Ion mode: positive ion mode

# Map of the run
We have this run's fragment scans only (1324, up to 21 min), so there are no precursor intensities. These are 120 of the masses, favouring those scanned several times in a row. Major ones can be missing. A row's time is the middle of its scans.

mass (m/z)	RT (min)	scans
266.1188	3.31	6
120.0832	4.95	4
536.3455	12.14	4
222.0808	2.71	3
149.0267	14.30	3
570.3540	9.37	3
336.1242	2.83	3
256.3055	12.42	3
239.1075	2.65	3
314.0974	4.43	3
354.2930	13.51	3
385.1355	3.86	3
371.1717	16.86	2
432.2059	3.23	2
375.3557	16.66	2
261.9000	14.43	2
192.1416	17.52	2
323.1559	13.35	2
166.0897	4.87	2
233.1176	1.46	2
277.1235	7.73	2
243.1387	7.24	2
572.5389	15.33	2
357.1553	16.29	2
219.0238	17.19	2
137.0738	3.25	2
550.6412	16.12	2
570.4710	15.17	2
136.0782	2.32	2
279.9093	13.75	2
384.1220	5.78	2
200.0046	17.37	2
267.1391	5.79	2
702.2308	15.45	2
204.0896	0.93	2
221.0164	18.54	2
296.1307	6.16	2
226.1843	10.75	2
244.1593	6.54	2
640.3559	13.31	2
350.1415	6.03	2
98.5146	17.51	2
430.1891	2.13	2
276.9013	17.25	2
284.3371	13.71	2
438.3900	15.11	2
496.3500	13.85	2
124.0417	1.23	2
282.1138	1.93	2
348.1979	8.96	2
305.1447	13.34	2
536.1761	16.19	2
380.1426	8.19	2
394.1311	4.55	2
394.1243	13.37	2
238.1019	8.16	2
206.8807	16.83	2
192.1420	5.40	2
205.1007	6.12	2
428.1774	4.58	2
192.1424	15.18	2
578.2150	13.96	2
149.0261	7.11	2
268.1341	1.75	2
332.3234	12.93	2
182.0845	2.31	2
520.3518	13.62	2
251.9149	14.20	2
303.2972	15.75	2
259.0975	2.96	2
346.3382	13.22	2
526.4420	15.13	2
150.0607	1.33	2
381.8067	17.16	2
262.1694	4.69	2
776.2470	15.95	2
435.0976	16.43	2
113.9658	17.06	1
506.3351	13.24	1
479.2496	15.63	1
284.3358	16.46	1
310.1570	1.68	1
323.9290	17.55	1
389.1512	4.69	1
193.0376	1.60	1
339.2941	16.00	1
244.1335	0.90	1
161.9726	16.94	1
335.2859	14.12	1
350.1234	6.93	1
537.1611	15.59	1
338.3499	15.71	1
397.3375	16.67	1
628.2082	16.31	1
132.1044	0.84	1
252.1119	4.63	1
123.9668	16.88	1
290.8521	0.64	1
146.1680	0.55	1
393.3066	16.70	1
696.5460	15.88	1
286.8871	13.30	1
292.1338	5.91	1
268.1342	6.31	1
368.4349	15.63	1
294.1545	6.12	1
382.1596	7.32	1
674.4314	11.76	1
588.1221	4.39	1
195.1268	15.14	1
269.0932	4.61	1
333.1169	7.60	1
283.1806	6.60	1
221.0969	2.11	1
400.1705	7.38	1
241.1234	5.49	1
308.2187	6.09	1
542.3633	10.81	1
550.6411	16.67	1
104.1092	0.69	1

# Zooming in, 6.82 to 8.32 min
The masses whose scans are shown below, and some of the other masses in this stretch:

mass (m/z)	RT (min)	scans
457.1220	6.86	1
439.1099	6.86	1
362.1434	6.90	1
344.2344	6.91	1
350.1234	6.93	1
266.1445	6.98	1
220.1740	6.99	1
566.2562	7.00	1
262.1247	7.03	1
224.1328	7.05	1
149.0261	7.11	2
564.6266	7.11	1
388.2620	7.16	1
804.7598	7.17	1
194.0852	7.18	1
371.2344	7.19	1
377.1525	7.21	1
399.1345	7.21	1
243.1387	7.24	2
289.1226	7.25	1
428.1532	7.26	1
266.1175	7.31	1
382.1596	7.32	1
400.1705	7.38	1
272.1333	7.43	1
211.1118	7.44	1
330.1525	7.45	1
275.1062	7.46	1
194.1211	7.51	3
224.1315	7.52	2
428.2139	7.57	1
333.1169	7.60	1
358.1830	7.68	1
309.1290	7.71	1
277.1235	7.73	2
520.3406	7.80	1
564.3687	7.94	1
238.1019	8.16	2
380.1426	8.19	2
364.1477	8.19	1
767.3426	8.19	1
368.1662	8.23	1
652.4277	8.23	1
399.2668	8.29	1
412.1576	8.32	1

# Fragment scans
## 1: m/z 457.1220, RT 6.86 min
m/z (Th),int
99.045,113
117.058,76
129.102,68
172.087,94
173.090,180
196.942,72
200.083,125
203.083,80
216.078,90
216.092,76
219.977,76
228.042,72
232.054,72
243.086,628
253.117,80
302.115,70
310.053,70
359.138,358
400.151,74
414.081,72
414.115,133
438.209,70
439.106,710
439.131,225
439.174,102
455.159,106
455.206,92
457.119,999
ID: Neutral losses: H2O to 439.106, HNCO to 414.115.

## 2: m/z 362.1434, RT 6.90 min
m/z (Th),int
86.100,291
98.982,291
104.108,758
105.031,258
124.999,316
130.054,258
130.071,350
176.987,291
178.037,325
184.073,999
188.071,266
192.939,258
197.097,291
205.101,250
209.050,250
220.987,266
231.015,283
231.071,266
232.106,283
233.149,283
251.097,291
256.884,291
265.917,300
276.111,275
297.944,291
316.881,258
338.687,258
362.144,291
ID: Fragments with one fitting formula: 104.108 C5H14NO+.

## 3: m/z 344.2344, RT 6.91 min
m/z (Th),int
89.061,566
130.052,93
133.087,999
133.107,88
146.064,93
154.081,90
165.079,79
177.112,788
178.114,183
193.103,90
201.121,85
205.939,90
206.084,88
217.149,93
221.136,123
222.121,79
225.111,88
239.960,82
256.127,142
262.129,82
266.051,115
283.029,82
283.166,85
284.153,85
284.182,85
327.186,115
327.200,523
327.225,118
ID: [M+NH4]+ of C14H30O8; best candidate, uncertain: heptaethylene glycol, OCCOCCOCCOCCOCCOCCOCCO. A better scan would help confirm this. Confidence 0.55.
Peak assignments: 327.200 = C14H31O8+ loss of NH3; 177.112 = C8H17O4+; 133.087 = C6H13O3+; 89.061 = C4H9O2+
Possible structures for C14H30O8 [M+NH4]+ (probability): heptaethylene glycol, OCCOCCOCCOCCOCCOCCOCCO (55%); something else (45%)

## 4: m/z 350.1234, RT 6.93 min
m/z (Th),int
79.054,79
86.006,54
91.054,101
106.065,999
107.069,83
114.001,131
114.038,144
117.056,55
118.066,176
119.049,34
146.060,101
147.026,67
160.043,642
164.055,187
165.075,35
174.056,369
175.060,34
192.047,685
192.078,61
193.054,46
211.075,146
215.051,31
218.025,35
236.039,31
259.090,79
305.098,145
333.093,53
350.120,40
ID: [M+H]+ of C16H19N3O4S; a weak lead is Ampicillin, CC1(C)SC2C(NC(=O)C(N)c3ccccc3)C(=O)N2C1C(=O)O or something close to it. A better scan would help confirm this. Confidence 0.59.
Peak assignments: 350.120 = C16H20N3O4S+ precursor; 333.093 = C16H17N2O4S+ loss of NH3; 305.098 = C15H17N2O3S+ loss of CH3NO; 259.090 = C14H15N2OS+ loss of C2H5NO3; 192.078 = C9H10N3O2+; 192.047 = C10H10NOS+; 174.056 = C10H8NO2+; 164.055 = C9H10NS+; 160.043 = C6H10NO2S+; 147.026 = C9H7S+; 146.060 = C9H8NO+; 118.066 = C8H8N+; 117.056 = C5H9O3+; 114.038 = C5H8NS+; 114.001 = C4H4NOS+; 106.065 = C7H8N+; 91.054 = C7H7+; 86.006 = C3H4NS+; 79.054 = C6H7+

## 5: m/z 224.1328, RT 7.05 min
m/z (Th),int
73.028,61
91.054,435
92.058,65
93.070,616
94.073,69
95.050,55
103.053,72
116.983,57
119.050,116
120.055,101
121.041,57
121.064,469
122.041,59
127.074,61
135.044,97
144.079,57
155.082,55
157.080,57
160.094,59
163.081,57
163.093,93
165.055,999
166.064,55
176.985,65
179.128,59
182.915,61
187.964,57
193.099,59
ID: Ion formula C12H18NO3+; adduct and structure open. Confidence 1.00.
Peak assignments: 165.055 = C9H9O3+ loss of C3H9N; 135.044 = C8H7O2+ loss of C4H11NO; 121.064 = C8H9O+; 119.050 = C8H7O+; 103.053 = C8H7+; 95.050 = C6H7O+; 93.070 = C7H9+; 91.054 = C7H7+; 73.028 = C3H5O2+

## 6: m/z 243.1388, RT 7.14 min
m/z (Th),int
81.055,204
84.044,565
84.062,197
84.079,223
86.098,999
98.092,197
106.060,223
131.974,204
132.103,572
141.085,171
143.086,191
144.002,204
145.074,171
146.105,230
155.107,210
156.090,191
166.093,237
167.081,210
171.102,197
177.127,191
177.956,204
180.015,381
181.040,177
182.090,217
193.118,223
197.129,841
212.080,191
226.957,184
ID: Fragments with one fitting formula: 86.098 C5H12N+, 84.079 C5H10N+.

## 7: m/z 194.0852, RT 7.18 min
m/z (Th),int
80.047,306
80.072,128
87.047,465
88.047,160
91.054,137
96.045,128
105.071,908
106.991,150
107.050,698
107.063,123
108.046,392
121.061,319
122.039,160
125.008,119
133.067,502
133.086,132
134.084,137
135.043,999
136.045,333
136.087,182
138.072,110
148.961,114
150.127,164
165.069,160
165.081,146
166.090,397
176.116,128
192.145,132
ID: Ion formula probably C10H12NO3+. A better scan would help confirm this.

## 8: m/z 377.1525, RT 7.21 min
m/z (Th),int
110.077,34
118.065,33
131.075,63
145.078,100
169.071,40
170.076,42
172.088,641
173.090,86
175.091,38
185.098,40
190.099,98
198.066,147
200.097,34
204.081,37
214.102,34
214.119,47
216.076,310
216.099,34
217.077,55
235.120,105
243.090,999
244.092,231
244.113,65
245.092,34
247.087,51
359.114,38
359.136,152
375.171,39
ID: C17H20N4O6, seen as [M+H]+; assigned to Riboflavin, Cc1cc2nc3c(=O)[nH]c(=O)nc-3n(CC(O)C(O)C(O)CO)c2cc1C. Confidence 0.91.
Peak assignments: 359.136 = C17H19N4O5+ loss of H2O; 247.087 = C16H11N2O+; 243.090 = C12H11N4O2+; 216.076 = C11H10N3O2+; 214.119 = C9H16N3O3+; 198.066 = C11H8N3O+; 185.098 = C13H13O+; 172.088 = C10H10N3+; 170.076 = C3H12N3O5+; 145.078 = C9H9N2+
Possible structures for C17H20N4O6 [M+H]+ (probability): Riboflavin, Cc1cc2nc3c(=O)[nH]c(=O)nc-3n(CC(O)C(O)C(O)CO)c2cc1C (91%); something else (9%)

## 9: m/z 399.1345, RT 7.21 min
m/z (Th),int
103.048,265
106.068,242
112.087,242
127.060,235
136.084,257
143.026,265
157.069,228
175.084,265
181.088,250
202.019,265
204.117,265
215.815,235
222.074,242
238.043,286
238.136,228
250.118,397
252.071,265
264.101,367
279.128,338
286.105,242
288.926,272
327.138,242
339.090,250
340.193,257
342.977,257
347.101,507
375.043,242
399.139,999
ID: Appears at about the same time as scan 8, and the two masses fit one molecule, C17H20N4O6, as [M+H]+ there and [M+Na]+ here. [M+Na]+ of C17H20N4O6, probably Riboflavin, Cc1cc2nc3c(=O)[nH]c(=O)nc-3n(CC(O)C(O)C(O)CO)c2cc1C. Another ion of the same compound would help confirm this. Confidence 0.87.
Peak assignments: 347.101 = C15H15N4O6+ loss of C2H5Na; 238.136 = C15H16N3+; 238.043 = C7H9N3NaO5+; 181.088 = C10H13O3+; 136.084 = C5H11N3Na+; 112.087 = C5H10N3+; 103.048 = C3H7N2O2+

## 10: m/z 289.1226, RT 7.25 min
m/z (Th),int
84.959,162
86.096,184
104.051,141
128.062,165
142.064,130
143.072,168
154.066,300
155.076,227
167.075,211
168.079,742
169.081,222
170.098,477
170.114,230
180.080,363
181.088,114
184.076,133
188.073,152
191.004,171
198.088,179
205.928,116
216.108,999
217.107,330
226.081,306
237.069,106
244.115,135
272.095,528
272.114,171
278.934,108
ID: Ion formula probably C15H17N2O4+. Confidence 0.63.
Peak assignments: 272.095 = C15H14NO4+ loss of NH3; 188.073 = C11H10NO2+; 184.076 = C12H10NO+; 180.080 = C13H10N+; 170.098 = C12H12N+; 168.079 = C12H10N+; 154.066 = C11H8N+; 143.072 = C7H11O3+; 142.064 = C10H8N+; 104.051 = C7H6N+; 86.096 = C5H12N+
Possible structures for C15H16N2O4 [M+H]+ (probability): O=C(O)CCC1NC(C(=O)O)Cc2c1[nH]c1ccccc21 (39%); something else (61%)

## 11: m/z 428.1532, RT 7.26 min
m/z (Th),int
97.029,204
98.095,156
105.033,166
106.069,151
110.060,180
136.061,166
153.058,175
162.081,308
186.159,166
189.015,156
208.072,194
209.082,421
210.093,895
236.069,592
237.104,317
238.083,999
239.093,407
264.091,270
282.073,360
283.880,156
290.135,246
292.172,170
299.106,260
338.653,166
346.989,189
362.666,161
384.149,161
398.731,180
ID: Neutral losses: C5H7NO3 to 299.106. Fragments with one fitting formula: 98.095 C6H12N+.

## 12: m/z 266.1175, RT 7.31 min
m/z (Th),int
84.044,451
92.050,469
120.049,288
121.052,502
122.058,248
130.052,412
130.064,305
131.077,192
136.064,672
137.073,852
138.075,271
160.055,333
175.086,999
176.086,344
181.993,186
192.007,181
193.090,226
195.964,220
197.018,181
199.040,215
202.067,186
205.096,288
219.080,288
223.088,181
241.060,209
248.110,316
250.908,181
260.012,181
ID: Neutral losses: C5H7NO3 to 137.073. Tentative formulas, best first: C9H20N3O4S+, score 0.65. If right, neutral C9H19N3O4S, [M+H]+. If C9H20N3O4S+: fragments: 219.080 C8H15N2O3S+, 193.090 C8H17O3S+, 176.086 C6H14N3OS+, 160.055 C5H10N3OS+, 130.064 C9H8N+, 120.049 C4H10NOS+, 92.050 C6H6N+, 84.044 C4H6NO+.

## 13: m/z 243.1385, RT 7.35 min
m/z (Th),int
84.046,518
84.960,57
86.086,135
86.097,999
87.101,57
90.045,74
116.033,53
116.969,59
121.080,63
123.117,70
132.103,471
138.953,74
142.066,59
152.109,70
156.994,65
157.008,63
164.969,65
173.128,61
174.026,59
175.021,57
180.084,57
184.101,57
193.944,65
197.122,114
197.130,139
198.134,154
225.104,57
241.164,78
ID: Ion formula probably C11H19N2O4+. A better scan would help confirm this. Confidence 0.71.
Peak assignments: 197.130 = C10H17N2O2+ loss of CH2O2; 173.128 = C8H17N2O2+ loss of C3H2O2; 152.109 = C9H14NO+ loss of C2H5NO3; 142.066 = C10H8N+; 132.103 = C6H14NO2+; 123.117 = C9H15+; 116.033 = C4H6NO3+; 86.097 = C5H12N+; 84.046 = C4H6NO+
Possible structures for C11H18N2O4 [M+H]+ (probability): Pyroglutamylleucine, CC(C)CC(NC(=O)C1CCC(=O)N1)C(=O)O (9%); PyroglutamylIsoleucine, CCC(C)C(NC(=O)C1CCC(=O)N1)C(=O)O (4%); something else (87%)

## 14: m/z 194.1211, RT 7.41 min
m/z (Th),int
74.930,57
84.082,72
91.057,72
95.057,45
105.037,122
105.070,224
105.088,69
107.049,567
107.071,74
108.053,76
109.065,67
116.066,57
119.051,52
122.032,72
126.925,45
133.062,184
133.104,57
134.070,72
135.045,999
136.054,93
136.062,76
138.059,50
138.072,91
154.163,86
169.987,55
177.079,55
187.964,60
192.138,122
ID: Ion formula probably C11H16NO2+. Confidence 0.80.
Peak assignments: 135.045 = C8H7O2+ loss of C3H9N; 119.051 = C8H7O+ loss of C3H9NO; 109.065 = C7H9O+ loss of C4H7NO; 107.049 = C7H7O+ loss of C4H9NO; 105.070 = C8H9+ loss of C3H7NO2; 84.082 = C5H10N+

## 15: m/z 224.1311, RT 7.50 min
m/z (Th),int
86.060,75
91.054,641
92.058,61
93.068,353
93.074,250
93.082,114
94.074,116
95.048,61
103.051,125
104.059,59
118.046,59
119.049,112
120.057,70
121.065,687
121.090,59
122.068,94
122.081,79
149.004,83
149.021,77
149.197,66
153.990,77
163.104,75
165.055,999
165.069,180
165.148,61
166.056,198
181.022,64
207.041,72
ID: Ion formula C12H18NO3+; adduct and structure open. Confidence 1.00.
Peak assignments: 165.055 = C9H9O3+ loss of C3H9N; 122.081 = C4H12NO3+; 121.065 = C8H9O+; 119.049 = C8H7O+; 95.048 = C6H7O+; 93.068 = C7H9+; 91.054 = C7H7+; 86.060 = C4H8NO+

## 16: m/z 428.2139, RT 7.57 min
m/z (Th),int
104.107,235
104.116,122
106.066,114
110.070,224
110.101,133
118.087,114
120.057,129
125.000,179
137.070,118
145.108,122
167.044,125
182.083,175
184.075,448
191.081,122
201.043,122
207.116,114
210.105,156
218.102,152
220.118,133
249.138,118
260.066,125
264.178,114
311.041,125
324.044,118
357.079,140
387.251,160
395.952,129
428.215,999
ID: Neutral losses: C12H20O10 to 104.107. Fragments with one fitting formula: 118.087 C5H12NO2+, 104.107 C5H14NO+.

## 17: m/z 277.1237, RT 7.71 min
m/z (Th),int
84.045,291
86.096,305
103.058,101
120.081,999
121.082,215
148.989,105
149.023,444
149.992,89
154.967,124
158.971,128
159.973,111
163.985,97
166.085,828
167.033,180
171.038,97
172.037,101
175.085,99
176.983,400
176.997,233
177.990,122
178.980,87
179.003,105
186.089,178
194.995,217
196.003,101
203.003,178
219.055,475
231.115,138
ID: Likely formula C14H16N2O4 ([M+H]+, ion C14H17N2O4+). A better scan would help confirm this. Confidence 0.73.
Peak assignments: 231.115 = C13H15N2O2+ loss of CH2O2; 172.037 = C10H6NO2+; 167.033 = C8H7O4+; 166.085 = C9H12NO2+; 149.023 = C8H5O3+; 120.081 = C8H10N+; 86.096 = C5H12N+; 84.045 = C4H6NO+

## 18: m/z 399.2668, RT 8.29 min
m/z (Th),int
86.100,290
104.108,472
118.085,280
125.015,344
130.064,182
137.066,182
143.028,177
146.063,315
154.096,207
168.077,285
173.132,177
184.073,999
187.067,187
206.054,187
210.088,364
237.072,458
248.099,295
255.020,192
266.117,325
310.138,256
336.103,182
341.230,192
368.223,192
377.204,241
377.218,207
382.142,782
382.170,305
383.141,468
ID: Neutral losses: CH5N to 368.223. Fragments with one fitting formula: 118.085 C5H12NO2+, 104.108 C5H14NO+.

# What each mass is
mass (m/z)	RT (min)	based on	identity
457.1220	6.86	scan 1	unassigned
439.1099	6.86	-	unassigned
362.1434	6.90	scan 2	unassigned
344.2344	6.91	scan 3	tentatively heptaethylene glycol, C14H30O8 [M+NH4]+, usually a lab contaminant
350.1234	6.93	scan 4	tentatively Ampicillin or an isomer, C16H19N3O4S [M+H]+
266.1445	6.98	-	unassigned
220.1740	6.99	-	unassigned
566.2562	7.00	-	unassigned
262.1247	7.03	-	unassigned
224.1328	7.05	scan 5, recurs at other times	C12H18NO3+ (perhaps background, or a peak's tail)
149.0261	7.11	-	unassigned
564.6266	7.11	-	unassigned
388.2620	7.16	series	probably a PEG-type polymer or detergent, one of a series with steps of C2H4O
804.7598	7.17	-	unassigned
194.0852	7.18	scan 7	tentatively C10H12NO3+
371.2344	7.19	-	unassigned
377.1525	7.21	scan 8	Riboflavin, C17H20N4O6 [M+H]+
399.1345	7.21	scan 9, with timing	probably [M+Na]+ of the molecule that gives 377.1525 (Riboflavin)
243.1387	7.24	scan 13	tentatively C11H19N2O4+
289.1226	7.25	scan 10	tentatively C15H17N2O4+
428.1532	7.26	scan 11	unassigned
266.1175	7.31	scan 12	unassigned
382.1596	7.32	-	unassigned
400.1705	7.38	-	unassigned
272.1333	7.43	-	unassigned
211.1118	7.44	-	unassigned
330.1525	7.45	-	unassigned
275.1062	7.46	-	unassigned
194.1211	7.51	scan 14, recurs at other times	tentatively C11H16NO2+ (perhaps background, or a peak's tail)
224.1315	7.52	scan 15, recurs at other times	C12H18NO3+ (perhaps background, or a peak's tail)
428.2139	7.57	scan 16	unassigned
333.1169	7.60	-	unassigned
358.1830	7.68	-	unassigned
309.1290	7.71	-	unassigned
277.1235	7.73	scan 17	probably C14H16N2O4 [M+H]+
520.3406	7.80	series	probably a PEG-type polymer or detergent, one of a series with steps of C2H4O
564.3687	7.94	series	probably a PEG-type polymer or detergent, one of a series with steps of C2H4O
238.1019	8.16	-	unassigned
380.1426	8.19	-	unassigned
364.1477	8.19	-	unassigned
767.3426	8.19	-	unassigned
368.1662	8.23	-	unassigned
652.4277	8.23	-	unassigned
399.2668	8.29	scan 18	unassigned
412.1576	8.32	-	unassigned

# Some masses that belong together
- At 7.21 min, 2 masses probably come from one molecule, Riboflavin (C17H20N4O6): 377.1525 [M+H]+ and 399.1345 [M+Na]+.